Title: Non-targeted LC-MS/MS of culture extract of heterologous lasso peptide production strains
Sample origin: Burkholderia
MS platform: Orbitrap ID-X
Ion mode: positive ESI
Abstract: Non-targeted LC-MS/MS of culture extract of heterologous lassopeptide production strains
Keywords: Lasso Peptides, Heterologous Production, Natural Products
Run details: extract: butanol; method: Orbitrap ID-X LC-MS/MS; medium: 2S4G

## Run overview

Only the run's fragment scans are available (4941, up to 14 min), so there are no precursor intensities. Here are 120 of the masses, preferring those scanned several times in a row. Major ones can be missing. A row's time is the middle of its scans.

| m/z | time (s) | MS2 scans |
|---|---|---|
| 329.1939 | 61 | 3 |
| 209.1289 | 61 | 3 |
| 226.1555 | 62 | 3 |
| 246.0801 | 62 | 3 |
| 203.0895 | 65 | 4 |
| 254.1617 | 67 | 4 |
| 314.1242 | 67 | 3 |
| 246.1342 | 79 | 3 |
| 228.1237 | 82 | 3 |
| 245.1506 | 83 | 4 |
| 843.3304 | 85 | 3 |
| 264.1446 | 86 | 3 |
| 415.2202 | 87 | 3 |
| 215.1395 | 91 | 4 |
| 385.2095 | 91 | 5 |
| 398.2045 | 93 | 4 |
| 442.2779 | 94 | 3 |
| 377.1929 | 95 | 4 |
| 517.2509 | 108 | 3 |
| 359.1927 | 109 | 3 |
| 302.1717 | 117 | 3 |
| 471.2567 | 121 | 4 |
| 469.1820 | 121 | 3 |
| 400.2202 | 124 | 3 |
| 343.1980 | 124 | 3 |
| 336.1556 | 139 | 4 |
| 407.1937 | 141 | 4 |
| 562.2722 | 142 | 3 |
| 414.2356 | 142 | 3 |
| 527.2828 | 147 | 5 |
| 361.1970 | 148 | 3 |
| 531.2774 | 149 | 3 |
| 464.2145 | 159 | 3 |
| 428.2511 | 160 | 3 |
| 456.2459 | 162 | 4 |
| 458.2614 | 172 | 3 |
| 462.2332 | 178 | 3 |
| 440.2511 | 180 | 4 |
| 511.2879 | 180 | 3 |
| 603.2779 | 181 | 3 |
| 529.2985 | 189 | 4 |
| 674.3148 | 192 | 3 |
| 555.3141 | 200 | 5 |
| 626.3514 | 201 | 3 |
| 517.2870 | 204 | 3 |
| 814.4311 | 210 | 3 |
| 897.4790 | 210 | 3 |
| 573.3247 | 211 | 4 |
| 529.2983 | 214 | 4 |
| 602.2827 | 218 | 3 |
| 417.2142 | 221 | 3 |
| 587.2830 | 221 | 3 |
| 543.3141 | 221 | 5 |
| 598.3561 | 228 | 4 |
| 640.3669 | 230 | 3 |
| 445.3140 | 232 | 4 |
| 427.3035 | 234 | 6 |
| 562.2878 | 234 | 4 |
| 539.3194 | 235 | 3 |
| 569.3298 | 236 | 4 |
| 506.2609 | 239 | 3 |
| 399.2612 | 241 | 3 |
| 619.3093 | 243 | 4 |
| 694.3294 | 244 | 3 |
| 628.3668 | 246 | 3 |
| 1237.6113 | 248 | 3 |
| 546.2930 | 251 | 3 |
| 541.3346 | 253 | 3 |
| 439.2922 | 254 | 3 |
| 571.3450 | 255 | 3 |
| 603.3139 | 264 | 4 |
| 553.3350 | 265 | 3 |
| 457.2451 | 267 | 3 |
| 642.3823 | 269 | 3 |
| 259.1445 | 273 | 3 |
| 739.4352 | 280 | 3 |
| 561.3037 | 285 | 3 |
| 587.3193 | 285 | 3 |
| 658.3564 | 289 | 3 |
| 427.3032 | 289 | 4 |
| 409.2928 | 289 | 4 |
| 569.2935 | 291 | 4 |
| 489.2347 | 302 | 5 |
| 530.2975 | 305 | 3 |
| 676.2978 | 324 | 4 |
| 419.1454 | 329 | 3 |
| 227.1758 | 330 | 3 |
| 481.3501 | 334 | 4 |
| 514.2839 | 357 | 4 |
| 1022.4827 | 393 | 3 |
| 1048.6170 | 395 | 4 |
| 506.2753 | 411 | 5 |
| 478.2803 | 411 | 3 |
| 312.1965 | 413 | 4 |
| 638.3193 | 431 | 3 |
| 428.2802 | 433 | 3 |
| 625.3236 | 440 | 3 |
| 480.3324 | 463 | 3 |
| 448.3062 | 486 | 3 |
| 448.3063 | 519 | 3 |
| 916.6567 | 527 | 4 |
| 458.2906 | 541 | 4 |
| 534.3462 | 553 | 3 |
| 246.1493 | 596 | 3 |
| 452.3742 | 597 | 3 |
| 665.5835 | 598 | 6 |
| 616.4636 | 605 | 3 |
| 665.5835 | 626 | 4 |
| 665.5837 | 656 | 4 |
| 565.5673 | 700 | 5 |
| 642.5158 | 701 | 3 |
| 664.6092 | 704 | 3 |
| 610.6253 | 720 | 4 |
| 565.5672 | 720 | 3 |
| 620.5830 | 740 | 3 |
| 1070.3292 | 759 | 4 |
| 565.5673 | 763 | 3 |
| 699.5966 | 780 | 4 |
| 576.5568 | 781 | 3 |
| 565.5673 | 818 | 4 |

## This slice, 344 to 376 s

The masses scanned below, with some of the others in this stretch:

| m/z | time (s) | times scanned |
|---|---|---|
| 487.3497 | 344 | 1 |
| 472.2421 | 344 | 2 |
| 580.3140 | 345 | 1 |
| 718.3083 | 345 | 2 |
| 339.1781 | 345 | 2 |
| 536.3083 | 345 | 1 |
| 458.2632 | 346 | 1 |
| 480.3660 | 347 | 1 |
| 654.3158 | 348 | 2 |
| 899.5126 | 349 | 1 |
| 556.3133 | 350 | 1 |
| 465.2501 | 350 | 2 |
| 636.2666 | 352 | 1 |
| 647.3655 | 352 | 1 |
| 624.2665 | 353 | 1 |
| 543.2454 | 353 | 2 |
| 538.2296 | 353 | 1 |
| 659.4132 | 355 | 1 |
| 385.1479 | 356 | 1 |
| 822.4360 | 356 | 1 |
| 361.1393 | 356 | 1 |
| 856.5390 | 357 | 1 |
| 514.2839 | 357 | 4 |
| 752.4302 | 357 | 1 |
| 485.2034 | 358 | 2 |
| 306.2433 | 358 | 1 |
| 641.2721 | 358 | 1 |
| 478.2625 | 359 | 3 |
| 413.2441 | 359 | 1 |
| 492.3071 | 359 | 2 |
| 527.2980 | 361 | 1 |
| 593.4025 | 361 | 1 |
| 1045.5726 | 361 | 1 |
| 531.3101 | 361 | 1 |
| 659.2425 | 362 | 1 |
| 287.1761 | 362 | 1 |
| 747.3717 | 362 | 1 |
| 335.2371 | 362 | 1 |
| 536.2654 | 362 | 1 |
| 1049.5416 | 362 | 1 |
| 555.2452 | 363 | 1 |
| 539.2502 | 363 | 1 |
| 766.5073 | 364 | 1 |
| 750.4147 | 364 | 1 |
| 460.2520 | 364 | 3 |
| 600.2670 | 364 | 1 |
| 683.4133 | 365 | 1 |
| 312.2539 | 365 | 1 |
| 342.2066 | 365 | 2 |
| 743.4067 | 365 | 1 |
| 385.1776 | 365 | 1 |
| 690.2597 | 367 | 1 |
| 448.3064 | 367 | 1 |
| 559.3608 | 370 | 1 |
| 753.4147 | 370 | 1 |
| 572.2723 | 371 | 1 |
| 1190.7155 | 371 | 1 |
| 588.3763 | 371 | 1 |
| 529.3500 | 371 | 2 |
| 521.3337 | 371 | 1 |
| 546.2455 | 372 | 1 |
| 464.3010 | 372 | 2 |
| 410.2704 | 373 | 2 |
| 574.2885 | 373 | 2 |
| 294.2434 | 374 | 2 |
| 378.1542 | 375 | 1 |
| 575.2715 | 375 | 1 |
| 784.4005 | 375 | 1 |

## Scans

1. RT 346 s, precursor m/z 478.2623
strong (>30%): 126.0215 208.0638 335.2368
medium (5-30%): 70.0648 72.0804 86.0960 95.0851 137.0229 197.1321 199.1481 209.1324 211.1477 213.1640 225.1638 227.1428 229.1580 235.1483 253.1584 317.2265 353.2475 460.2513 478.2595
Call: Composition C26H40NO5S+; not identified further. (p = 1.00). Likely class: Steroids and steroid derivatives.
Peaks: 70.0648 = C4H8N+; 72.0804 = C4H10N+; 86.0960 = C5H12N+; 95.0851 = C7H11+; 126.0215 = C2H8NO3S+; 137.0229 = C7H5O3+; 197.1321 = C15H17+; 199.1481 = C15H19+; 208.0638 = C7H14NO4S+; 209.1324 = C16H17+; 211.1477 = C16H19+; 213.1640 = C16H21+; 225.1638 = C17H21+; 227.1428 = C16H19O+; 229.1580 = C16H21O+; 235.1483 = C18H19+; 253.1584 = C18H21O+; 317.2265 = C24H29+; 335.2368 = C24H31O+; 353.2475 = C24H33O2+; 460.2513 = C26H38NO4S+; 478.2595 = C26H40NO5S+ (precursor)

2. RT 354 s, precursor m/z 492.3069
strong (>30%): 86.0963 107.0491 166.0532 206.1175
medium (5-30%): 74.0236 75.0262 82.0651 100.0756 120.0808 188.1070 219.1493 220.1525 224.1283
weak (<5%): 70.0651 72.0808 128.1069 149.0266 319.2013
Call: Best ion formula, uncertain: C26H42N3O6+. (p = 0.51).
Peaks: 70.0651 = C4H8N+; 72.0808 = C4H10N+; 74.0236 = C2H4NO2+; 82.0651 = C5H8N+; 86.0963 = C5H12N+; 100.0756 = C5H10NO+; 107.0491 = C7H7O+; 120.0808 = C8H10N+; 128.1069 = C7H14NO+; 166.0532 = C11H6N2+•; 188.1070 = C12H14NO+; 206.1175 = C12H16NO2+; 219.1493 = C13H19N2O+; 224.1283 = C12H18NO3+; 319.2013 = C18H27N2O3+

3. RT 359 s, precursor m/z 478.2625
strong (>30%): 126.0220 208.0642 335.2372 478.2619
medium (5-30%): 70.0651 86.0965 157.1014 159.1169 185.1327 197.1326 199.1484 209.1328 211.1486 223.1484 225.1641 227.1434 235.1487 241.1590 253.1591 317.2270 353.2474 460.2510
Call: Composition C26H40NO5S+; not identified further. (p = 1.00). Likely class: Steroids and steroid derivatives.
Peaks: 70.0651 = C4H8N+; 86.0965 = C5H12N+; 126.0220 = C2H8NO3S+; 157.1014 = C12H13+; 159.1169 = C12H15+; 185.1327 = C14H17+; 197.1326 = C15H17+; 199.1484 = C15H19+; 208.0642 = C7H14NO4S+; 209.1328 = C16H17+; 211.1486 = C16H19+; 223.1484 = C17H19+; 225.1641 = C17H21+; 227.1434 = C16H19O+; 235.1487 = C18H19+; 241.1590 = C17H21O+; 253.1591 = C18H21O+; 317.2270 = C24H29+; 335.2372 = C24H31O+; 353.2474 = C24H33O2+; 460.2510 = C26H38NO4S+; 478.2619 = C26H40NO5S+ (precursor)

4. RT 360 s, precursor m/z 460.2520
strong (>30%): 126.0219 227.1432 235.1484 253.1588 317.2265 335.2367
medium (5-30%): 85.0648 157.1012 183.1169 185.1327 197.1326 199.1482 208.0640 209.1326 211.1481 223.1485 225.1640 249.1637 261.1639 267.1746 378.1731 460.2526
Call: Level 3: related to the [M+H-2H2O]+ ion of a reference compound, CC(CCC(=O)NCCS(=O)(=O)O)C1CCC2C3C(O)CC4CC(=O)CCC4(C)C3CC(O)C12C, with -H2O (-18.0106 Da). Ion formula C26H38NO4S+. Treat the relationship as a lead only.
Peaks: 126.0219 = C2H8NO3S+; 157.1012 = C12H13+; 183.1169 = C14H15+; 185.1327 = C14H17+; 197.1326 = C15H17+; 199.1482 = C15H19+; 208.0640 = C7H14NO4S+; 209.1326 = C16H17+; 211.1481 = C16H19+; 223.1485 = C17H19+; 225.1640 = C17H21+; 227.1432 = C16H19O+; 235.1484 = C18H19+; 249.1637 = C19H21+; 253.1588 = C18H21O+; 261.1639 = C20H21+; 267.1746 = C19H23O+; 317.2265 = C24H29+; 335.2367 = C24H31O+; 460.2526 = C26H38NO4S+ (precursor)

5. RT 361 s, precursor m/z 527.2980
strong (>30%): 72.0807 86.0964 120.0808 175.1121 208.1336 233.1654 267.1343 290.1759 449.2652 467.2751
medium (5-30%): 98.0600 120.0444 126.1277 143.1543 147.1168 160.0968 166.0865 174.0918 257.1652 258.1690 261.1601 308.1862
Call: Formula candidates: C26H43N2O9+, score 0.38; C27H39N6O5+, score 0.10. Fragments with one fitting formula: 160.0968 C7H14NO3+, 147.1168 C11H15+, 143.1543 C8H19N2+, 126.1277 C8H16N+, 120.0808 C8H10N+, 98.0600 C5H8NO+, 86.0964 C5H12N+, 72.0807 C4H10N+. Often a marker: 120.0808 (phenylalanine immonium), 86.0964 (leucine or isoleucine immonium); isomers are possible.

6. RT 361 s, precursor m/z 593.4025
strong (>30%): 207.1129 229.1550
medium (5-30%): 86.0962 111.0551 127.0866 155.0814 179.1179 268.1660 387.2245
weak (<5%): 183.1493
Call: Formula candidates: C30H53N6O6+, score 0.43. Fragments with one fitting formula: 155.0814 C7H11N2O2+, 127.0866 C6H11N2O+, 111.0551 C5H7N2O+, 86.0962 C5H12N+.

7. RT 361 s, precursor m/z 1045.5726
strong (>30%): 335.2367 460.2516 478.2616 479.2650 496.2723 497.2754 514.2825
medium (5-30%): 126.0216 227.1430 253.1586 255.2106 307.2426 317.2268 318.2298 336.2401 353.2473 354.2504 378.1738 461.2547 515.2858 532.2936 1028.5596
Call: Best ion formula, uncertain: C52H89N2O15S2+. This ion alone may not settle the call. (p = 0.73).
Peaks: 126.0216 = C2H8NO3S+; 227.1430 = C16H19O+; 255.2106 = C19H27+; 378.1738 = C20H28NO4S+; 460.2516 = C26H38NO4S+

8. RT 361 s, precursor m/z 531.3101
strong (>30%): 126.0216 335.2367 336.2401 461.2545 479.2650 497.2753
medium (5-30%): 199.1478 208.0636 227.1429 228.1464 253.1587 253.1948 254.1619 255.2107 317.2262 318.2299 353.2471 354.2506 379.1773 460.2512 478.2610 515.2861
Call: C26H47N2O7S+; most likely C26H43NO7S as [M+NH4]+. No structure assigned. (p = 0.82). Likely class: Steroids and steroid derivatives.
Peaks: 126.0216 = C2H8NO3S+; 199.1478 = C15H19+; 208.0636 = C7H14NO4S+; 227.1429 = C16H19O+; 253.1948 = C19H25+; 254.1619 = C13H22N2O3+•; 255.2107 = C19H27+; 318.2299 = C19H30N2O2+•; 336.2401 = C19H32N2O3+•; 354.2506 = C19H34N2O4+•; 379.1773 = C17H31O7S+; 460.2512 = C26H38NO4S+; 478.2610 = C26H40NO5S+
Chance of each structure for C26H43NO7S [M+NH4]+: 7-oxo-taurodeoxycholate, CC(CCC(=O)NCCS(=O)(=O)O)C1CCC2C3C(=O)CC4CC(O)CCC4(C)C3CC(O)C12C: 0.33; something else: 0.67

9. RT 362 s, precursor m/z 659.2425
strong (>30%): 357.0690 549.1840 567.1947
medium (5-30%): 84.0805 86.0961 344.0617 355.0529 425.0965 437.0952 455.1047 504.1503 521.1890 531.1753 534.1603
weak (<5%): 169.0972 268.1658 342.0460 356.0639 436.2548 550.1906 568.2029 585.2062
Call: Fragments with one fitting formula: 86.0961 C5H12N+, 84.0805 C5H10N+.

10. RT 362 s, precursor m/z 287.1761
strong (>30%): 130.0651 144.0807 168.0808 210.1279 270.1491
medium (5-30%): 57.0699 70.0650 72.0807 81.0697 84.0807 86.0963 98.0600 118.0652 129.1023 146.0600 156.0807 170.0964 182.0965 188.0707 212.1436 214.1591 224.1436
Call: Tentatively CCCCCC1NC(C(=O)O)Cc2c1[nH]c1ccccc21 (C17H22N2O2, [M+H]+). (p = 0.68).
Peaks: 57.0699 = C4H9+; 70.0650 = C4H8N+; 72.0807 = C4H10N+; 81.0697 = C6H9+; 84.0807 = C5H10N+; 86.0963 = C5H12N+; 98.0600 = C5H8NO+; 118.0652 = C8H8N+; 129.1023 = C6H13N2O+; 130.0651 = C9H8N+; 144.0807 = C10H10N+; 146.0600 = C9H8NO+; 156.0807 = C11H10N+; 168.0808 = C12H10N+; 170.0964 = C12H12N+; 182.0965 = C13H12N+; 188.0707 = C11H10NO2+; 210.1279 = C15H16N+; 212.1436 = C15H18N+; 214.1591 = C15H20N+; 224.1436 = C16H18N+; 270.1491 = C17H20NO2+
Chance of each structure for C17H22N2O2 [M+H]+: CCCCCC1NC(C(=O)O)Cc2c1[nH]c1ccccc21: 0.68; something else: 0.32

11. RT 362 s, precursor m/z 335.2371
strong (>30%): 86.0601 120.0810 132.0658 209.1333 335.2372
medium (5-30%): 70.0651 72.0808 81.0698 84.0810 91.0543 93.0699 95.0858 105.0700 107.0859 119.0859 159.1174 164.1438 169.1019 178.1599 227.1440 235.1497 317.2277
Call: Fragments with one fitting formula: 169.1019 C13H13+, 159.1174 C12H15+, 132.0658 C5H10NO3+, 120.0810 C8H10N+, 119.0859 C9H11+, 107.0859 C8H11+, 105.0700 C8H9+, 95.0858 C7H11+, 93.0699 C7H9+, 91.0543 C7H7+, 86.0601 C4H8NO+, 84.0810 C5H10N+, 81.0698 C6H9+, 72.0808 C4H10N+, 70.0651 C4H8N+. Often a marker: 120.0810 (phenylalanine immonium), 84.0810 (lysine or pipecolate immonium); isomers are possible.

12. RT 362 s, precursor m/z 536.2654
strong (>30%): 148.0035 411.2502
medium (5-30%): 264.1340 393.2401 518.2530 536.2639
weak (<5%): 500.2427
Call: Appears at about the same time as scan 8, and the two masses fit one molecule, C26H43NO7S, as [M+NH4]+ there and [M+Na]+ here. C26H43NO7S, [M+Na]+, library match (level 2). SMILES CC(CCC(=O)NCCS(=O)(=O)O)C1CCC2C3C(O)CC4CC(=O)CCC4(C)C3CC(O)C12C.
Peaks: 411.2502 = C24H36NaO4+; 536.2639 = C26H43NNaO7S+ (precursor)

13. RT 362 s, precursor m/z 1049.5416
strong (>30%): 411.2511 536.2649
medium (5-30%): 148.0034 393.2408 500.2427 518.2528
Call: Elutes with scan 12, and the two masses fit one molecule, C26H43NO7S, as [M+Na]+ there and [2M+Na]+ here. The ion is then C52H86N2NaO14S2+.

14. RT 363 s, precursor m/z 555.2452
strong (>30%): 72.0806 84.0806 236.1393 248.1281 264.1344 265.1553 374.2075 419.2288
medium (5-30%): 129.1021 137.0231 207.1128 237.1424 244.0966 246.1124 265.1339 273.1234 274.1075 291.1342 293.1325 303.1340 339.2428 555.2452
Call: Best ion formula, uncertain: C28H35N4O8+. This ion alone may not settle the call. (p = 0.52).
Peaks: 72.0806 = C4H10N+; 84.0806 = C5H10N+; 129.1021 = C6H13N2O+; 137.0231 = C7H5O3+; 207.1128 = C11H15N2O2+; 236.1393 = C12H18N3O2+; 244.0966 = C14H14NO3+; 246.1124 = C14H16NO3+; 248.1281 = C14H18NO3+; 264.1344 = C13H18N3O3+; 265.1339 = C17H17N2O+; 265.1553 = C14H21N2O3+; 273.1234 = C15H17N2O3+; 274.1075 = C15H16NO4+; 291.1342 = C15H19N2O4+; 293.1325 = C23H17+; 303.1340 = C16H19N2O4+; 339.2428 = C22H31N2O+; 374.2075 = C20H28N3O4+; 419.2288 = C21H31N4O5+; 555.2452 = C28H35N4O8+ (precursor)

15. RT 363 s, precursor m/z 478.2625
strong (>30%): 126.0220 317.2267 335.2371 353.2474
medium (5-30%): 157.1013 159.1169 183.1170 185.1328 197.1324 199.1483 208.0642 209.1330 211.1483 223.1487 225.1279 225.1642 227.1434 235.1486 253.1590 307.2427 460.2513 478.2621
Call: Appears at about the same time as scan 8, and the two masses fit one molecule, C26H43NO7S, as [M+NH4]+ there and [M+H-2H2O]+ here. The ion is then C26H40NO5S+.
Peaks: 126.0220 = C2H8NO3S+; 157.1013 = C12H13+; 159.1169 = C12H15+; 183.1170 = C14H15+; 185.1328 = C14H17+; 197.1324 = C15H17+; 199.1483 = C15H19+; 208.0642 = C7H14NO4S+; 209.1330 = C16H17+; 211.1483 = C16H19+; 223.1487 = C17H19+; 225.1279 = C16H17O+; 225.1642 = C17H21+; 227.1434 = C16H19O+; 235.1486 = C18H19+; 253.1590 = C18H21O+; 307.2427 = C23H31+; 317.2267 = C24H29+; 335.2371 = C24H31O+; 353.2474 = C24H33O2+; 460.2513 = C26H38NO4S+; 478.2621 = C26H40NO5S+ (precursor)

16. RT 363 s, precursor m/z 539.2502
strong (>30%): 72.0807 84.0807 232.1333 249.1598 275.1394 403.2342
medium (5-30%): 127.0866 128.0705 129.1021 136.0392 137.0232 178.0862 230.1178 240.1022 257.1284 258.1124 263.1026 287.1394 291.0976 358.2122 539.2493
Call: Formula candidates: C28H35N4O7+, score 0.37. Fragments with one fitting formula: 129.1021 C6H13N2O+, 128.0705 C6H10NO2+, 127.0866 C6H11N2O+, 84.0807 C5H10N+, 72.0807 C4H10N+. Often a marker: 84.0807 (lysine or pipecolate immonium); isomers are possible.

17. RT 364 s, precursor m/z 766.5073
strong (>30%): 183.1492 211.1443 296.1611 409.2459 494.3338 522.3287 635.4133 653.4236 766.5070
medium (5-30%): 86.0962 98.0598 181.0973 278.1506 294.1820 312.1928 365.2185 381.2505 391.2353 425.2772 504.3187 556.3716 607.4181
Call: C38H68N7O9+; most likely C38H67N7O9 as [M+H]+. No structure assigned. (p = 0.79).
Peaks: 86.0962 = C5H12N+; 98.0598 = C5H8NO+; 181.0973 = C9H13N2O2+; 183.1492 = C10H19N2O+; 211.1443 = C11H19N2O2+; 278.1506 = C14H20N3O3+; 294.1820 = C15H24N3O3+; 381.2505 = C19H33N4O4+; 391.2353 = C20H31N4O4+; 425.2772 = C21H37N4O5+; 522.3287 = C26H44N5O6+; 556.3716 = C27H50N5O7+; 607.4181 = C31H55N6O6+; 635.4133 = C32H55N6O7+; 653.4236 = C32H57N6O8+; 766.5070 = C38H68N7O9+ (precursor)

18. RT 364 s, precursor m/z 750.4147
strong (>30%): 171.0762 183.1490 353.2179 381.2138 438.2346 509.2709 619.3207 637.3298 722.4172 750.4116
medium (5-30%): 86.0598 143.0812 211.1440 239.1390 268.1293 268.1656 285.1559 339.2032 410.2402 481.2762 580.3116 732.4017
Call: Fragments with one fitting formula: 171.0762 C7H11N2O3+, 143.0812 C6H11N2O2+, 86.0598 C4H8NO+.

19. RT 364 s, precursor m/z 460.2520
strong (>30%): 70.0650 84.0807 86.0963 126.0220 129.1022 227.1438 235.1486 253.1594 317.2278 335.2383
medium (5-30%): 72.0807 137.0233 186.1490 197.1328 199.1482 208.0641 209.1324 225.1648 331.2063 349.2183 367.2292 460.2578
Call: Best ion formula, uncertain: C26H38NO4S+. Possibly formed in the source. (p = 0.62).
Peaks: 70.0650 = C4H8N+; 72.0807 = C4H10N+; 84.0807 = C5H10N+; 86.0963 = C5H12N+; 126.0220 = C2H8NO3S+; 137.0233 = C7H5O3+; 186.1490 = C10H20NO2+; 197.1328 = C15H17+; 199.1482 = C15H19+; 208.0641 = C7H14NO4S+; 209.1324 = C16H17+; 225.1648 = C17H21+; 227.1438 = C16H19O+; 235.1486 = C18H19+; 253.1594 = C18H21O+; 317.2278 = C24H29+; 331.2063 = C24H27O+; 335.2383 = C24H31O+; 367.2292 = C21H35O3S+

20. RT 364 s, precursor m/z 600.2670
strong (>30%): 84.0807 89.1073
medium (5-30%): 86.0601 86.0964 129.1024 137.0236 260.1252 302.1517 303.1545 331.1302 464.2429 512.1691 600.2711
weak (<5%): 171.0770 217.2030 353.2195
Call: Formula candidates: C29H38N5O9+, score 0.09. Fragments with one fitting formula: 129.1024 C6H13N2O+, 89.1073 C4H13N2+, 86.0964 C5H12N+, 86.0601 C4H8NO+, 84.0807 C5H10N+. Often a marker: 84.0807 (lysine or pipecolate immonium); isomers are possible.

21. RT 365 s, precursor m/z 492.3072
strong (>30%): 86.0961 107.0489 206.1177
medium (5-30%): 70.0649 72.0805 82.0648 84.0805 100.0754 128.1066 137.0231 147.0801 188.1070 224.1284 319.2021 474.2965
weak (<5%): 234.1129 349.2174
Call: Best ion formula, uncertain: C26H42N3O6+. (p = 0.51).
Peaks: 70.0649 = C4H8N+; 72.0805 = C4H10N+; 82.0648 = C5H8N+; 84.0805 = C5H10N+; 86.0961 = C5H12N+; 100.0754 = C5H10NO+; 107.0489 = C7H7O+; 128.1066 = C7H14NO+; 137.0231 = C7H5O3+; 147.0801 = C10H11O+; 188.1070 = C12H14NO+; 206.1177 = C12H16NO2+; 224.1284 = C12H18NO3+; 234.1129 = C13H16NO3+; 319.2021 = C18H27N2O3+; 349.2174 = C24H29O2+; 474.2965 = C26H40N3O5+

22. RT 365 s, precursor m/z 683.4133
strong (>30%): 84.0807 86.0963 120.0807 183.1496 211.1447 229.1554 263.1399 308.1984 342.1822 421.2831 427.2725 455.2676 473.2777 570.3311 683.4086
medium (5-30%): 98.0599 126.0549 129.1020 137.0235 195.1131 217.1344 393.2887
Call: C36H55N6O7+; most likely C36H54N6O7 as [M+H]+. No structure assigned. This scan alone may not settle the call. (p = 0.86).
Peaks: 84.0807 = C5H10N+; 86.0963 = C5H12N+; 98.0599 = C5H8NO+; 120.0807 = C8H10N+; 126.0549 = C6H8NO2+; 129.1020 = C6H13N2O+; 137.0235 = C7H5O3+; 183.1496 = C10H19N2O+; 195.1131 = C10H15N2O2+; 211.1447 = C11H19N2O2+; 217.1344 = C13H17N2O+; 229.1554 = C11H21N2O3+; 263.1399 = C14H19N2O3+; 308.1984 = C18H28O4+•; 342.1822 = C19H24N3O3+; 455.2676 = C27H37NO5+•; 683.4086 = C36H55N6O7+ (precursor)

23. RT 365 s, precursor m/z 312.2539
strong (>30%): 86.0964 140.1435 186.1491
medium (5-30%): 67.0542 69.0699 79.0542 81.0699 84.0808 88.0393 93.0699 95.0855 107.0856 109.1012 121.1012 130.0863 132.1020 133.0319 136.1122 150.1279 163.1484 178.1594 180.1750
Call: C18H34NO3+; most likely C18H33NO3 as [M+H]+. No structure assigned. (p = 0.82).
Peaks: 67.0542 = C5H7+; 69.0699 = C5H9+; 79.0542 = C6H7+; 81.0699 = C6H9+; 84.0808 = C5H10N+; 86.0964 = C5H12N+; 88.0393 = C3H6NO2+; 93.0699 = C7H9+; 95.0855 = C7H11+; 107.0856 = C8H11+; 109.1012 = C8H13+; 121.1012 = C9H13+; 130.0863 = C6H12NO2+; 132.1020 = C6H14NO2+; 136.1122 = C9H14N+; 140.1435 = C9H18N+; 150.1279 = C10H16N+; 163.1484 = C12H19+; 178.1594 = C12H20N+; 180.1750 = C12H22N+; 186.1491 = C10H20NO2+

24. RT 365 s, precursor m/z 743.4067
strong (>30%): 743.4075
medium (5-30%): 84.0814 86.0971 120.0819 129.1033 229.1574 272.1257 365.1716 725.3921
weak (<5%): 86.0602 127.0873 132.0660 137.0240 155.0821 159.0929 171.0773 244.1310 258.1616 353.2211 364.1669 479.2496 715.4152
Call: Fragments with one fitting formula: 155.0821 C7H11N2O2+, 132.0660 C5H10NO3+, 86.0971 C5H12N+, 86.0602 C4H8NO+, 84.0814 C5H10N+. Often a marker: 86.0971 (leucine or isoleucine immonium), 84.0814 (lysine or pipecolate immonium); isomers are possible.

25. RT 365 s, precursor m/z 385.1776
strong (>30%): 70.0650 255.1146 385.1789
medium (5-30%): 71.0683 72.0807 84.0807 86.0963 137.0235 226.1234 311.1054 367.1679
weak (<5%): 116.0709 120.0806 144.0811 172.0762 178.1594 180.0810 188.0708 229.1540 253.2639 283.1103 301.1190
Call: Fragments with one fitting formula: 144.0811 C10H10N+, 86.0963 C5H12N+, 84.0807 C5H10N+, 72.0807 C4H10N+, 70.0650 C4H8N+. Often a marker: 86.0963 (leucine or isoleucine immonium), 70.0650 (proline immonium); isomers are possible.

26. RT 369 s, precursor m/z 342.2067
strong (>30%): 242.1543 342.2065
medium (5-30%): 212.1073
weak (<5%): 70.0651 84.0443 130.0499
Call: Composition C21H28NO3+; not identified further. (p = 0.96).
Peaks: 70.0651 = C4H8N+; 84.0443 = C4H6NO+; 130.0499 = C5H8NO3+; 212.1073 = C14H14NO+; 242.1543 = C16H20NO+; 342.2065 = C21H28NO3+ (precursor)

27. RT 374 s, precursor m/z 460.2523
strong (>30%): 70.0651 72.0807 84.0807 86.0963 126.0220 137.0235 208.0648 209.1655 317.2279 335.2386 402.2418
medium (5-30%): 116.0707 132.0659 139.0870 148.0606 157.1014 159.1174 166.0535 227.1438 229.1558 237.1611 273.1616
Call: Best ion formula, uncertain: C18H34N7O7+. The call may need more than this one scan. (p = 0.60).
Peaks: 70.0651 = C4H8N+; 72.0807 = C4H10N+; 84.0807 = C5H10N+; 86.0963 = C5H12N+; 116.0707 = C5H10NO2+; 132.0659 = C5H10NO3+; 137.0235 = C7H5O3+; 139.0870 = C7H11N2O+; 148.0606 = C5H10NO4+; 157.1014 = C12H13+; 159.1174 = C12H15+; 166.0535 = C11H6N2+•; 209.1655 = C12H21N2O+; 229.1558 = C11H21N2O3+

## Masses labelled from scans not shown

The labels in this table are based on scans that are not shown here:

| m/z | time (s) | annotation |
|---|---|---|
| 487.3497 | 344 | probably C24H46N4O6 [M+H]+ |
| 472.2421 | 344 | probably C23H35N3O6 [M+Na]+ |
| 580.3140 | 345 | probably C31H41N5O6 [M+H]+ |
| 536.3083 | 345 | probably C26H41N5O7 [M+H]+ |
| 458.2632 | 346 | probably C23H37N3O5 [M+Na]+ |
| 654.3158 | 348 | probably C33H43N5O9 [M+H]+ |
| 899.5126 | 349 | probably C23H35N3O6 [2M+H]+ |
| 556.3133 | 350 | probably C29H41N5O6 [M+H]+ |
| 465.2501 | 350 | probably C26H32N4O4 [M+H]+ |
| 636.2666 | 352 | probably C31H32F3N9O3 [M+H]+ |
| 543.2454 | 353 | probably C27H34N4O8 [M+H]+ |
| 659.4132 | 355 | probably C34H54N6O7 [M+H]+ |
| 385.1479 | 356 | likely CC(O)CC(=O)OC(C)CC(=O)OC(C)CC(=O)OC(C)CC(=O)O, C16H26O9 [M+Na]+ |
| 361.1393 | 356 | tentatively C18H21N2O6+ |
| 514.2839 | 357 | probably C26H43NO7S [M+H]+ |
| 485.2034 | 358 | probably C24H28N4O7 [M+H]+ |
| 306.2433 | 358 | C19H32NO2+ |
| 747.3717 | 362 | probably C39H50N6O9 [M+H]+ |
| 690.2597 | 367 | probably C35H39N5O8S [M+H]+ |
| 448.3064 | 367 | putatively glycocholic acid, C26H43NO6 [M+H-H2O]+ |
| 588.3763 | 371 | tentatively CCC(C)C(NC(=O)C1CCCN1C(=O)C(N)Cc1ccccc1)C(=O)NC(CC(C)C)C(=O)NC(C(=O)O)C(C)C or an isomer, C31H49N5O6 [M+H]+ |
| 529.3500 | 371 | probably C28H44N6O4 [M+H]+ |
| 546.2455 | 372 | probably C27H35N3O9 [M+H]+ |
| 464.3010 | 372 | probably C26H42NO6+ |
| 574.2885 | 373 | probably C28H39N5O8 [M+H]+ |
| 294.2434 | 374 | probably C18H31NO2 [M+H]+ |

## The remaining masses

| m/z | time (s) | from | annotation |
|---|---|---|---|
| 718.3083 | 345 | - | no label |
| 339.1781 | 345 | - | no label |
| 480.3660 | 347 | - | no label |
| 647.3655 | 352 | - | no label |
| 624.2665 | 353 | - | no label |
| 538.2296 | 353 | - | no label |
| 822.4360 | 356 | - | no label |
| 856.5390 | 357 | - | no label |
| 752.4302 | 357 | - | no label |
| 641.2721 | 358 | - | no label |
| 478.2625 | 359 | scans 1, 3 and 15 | C26H40NO5S+ |
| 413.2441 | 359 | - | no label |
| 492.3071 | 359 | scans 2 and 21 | tentatively C26H42N3O6+ |
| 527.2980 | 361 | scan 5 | no label |
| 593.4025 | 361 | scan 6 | no label |
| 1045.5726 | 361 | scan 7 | tentatively C52H89N2O15S2+ |
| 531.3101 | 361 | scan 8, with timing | probably [M+NH4]+ of the molecule that gives 536.2654 (C26H43NO7S) |
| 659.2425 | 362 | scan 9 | no label |
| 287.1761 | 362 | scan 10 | tentatively CCCCCC1NC(C(=O)O)Cc2c1[nH]c1ccccc21, C17H22N2O2 [M+H]+ |
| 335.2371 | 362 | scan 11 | no label |
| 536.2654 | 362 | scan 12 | putatively CC(CCC(=O)NCCS(=O)(=O)O)C1CCC2C3C(O)CC4CC(=O)CCC4(C)C3CC(O)C12C, C26H43NO7S [M+Na]+ |
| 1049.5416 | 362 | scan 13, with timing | probably [2M+Na]+ of the molecule that gives 536.2654 (C26H43NO7S) |
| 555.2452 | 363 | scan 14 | tentatively C28H35N4O8+ |
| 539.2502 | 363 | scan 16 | no label |
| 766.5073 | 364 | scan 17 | probably C38H67N7O9 [M+H]+ |
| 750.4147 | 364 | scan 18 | no label |
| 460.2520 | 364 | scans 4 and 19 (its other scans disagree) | C26H38NO4S+ |
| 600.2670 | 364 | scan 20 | no label |
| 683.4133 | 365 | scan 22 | probably C36H54N6O7 [M+H]+ |
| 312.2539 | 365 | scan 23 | probably C18H33NO3 [M+H]+ |
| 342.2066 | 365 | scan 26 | C21H28NO3+ |
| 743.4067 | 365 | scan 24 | no label |
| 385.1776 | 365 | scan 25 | no label |
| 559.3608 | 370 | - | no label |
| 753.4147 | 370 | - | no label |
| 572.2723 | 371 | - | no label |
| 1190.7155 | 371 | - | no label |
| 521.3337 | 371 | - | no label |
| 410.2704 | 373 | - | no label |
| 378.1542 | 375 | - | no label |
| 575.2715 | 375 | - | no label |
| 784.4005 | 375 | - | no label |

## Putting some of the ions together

- At 362 s, 3 masses probably come from one molecule, putatively CC(CCC(=O)NCCS(=O)(=O)O)C1CCC2C3C(O)CC4CC(=O)CCC4(C)C3CC(O)C12C (C26H43NO7S): 536.2654 [M+Na]+, 531.3101 [M+NH4]+ and 1049.5416 [2M+Na]+.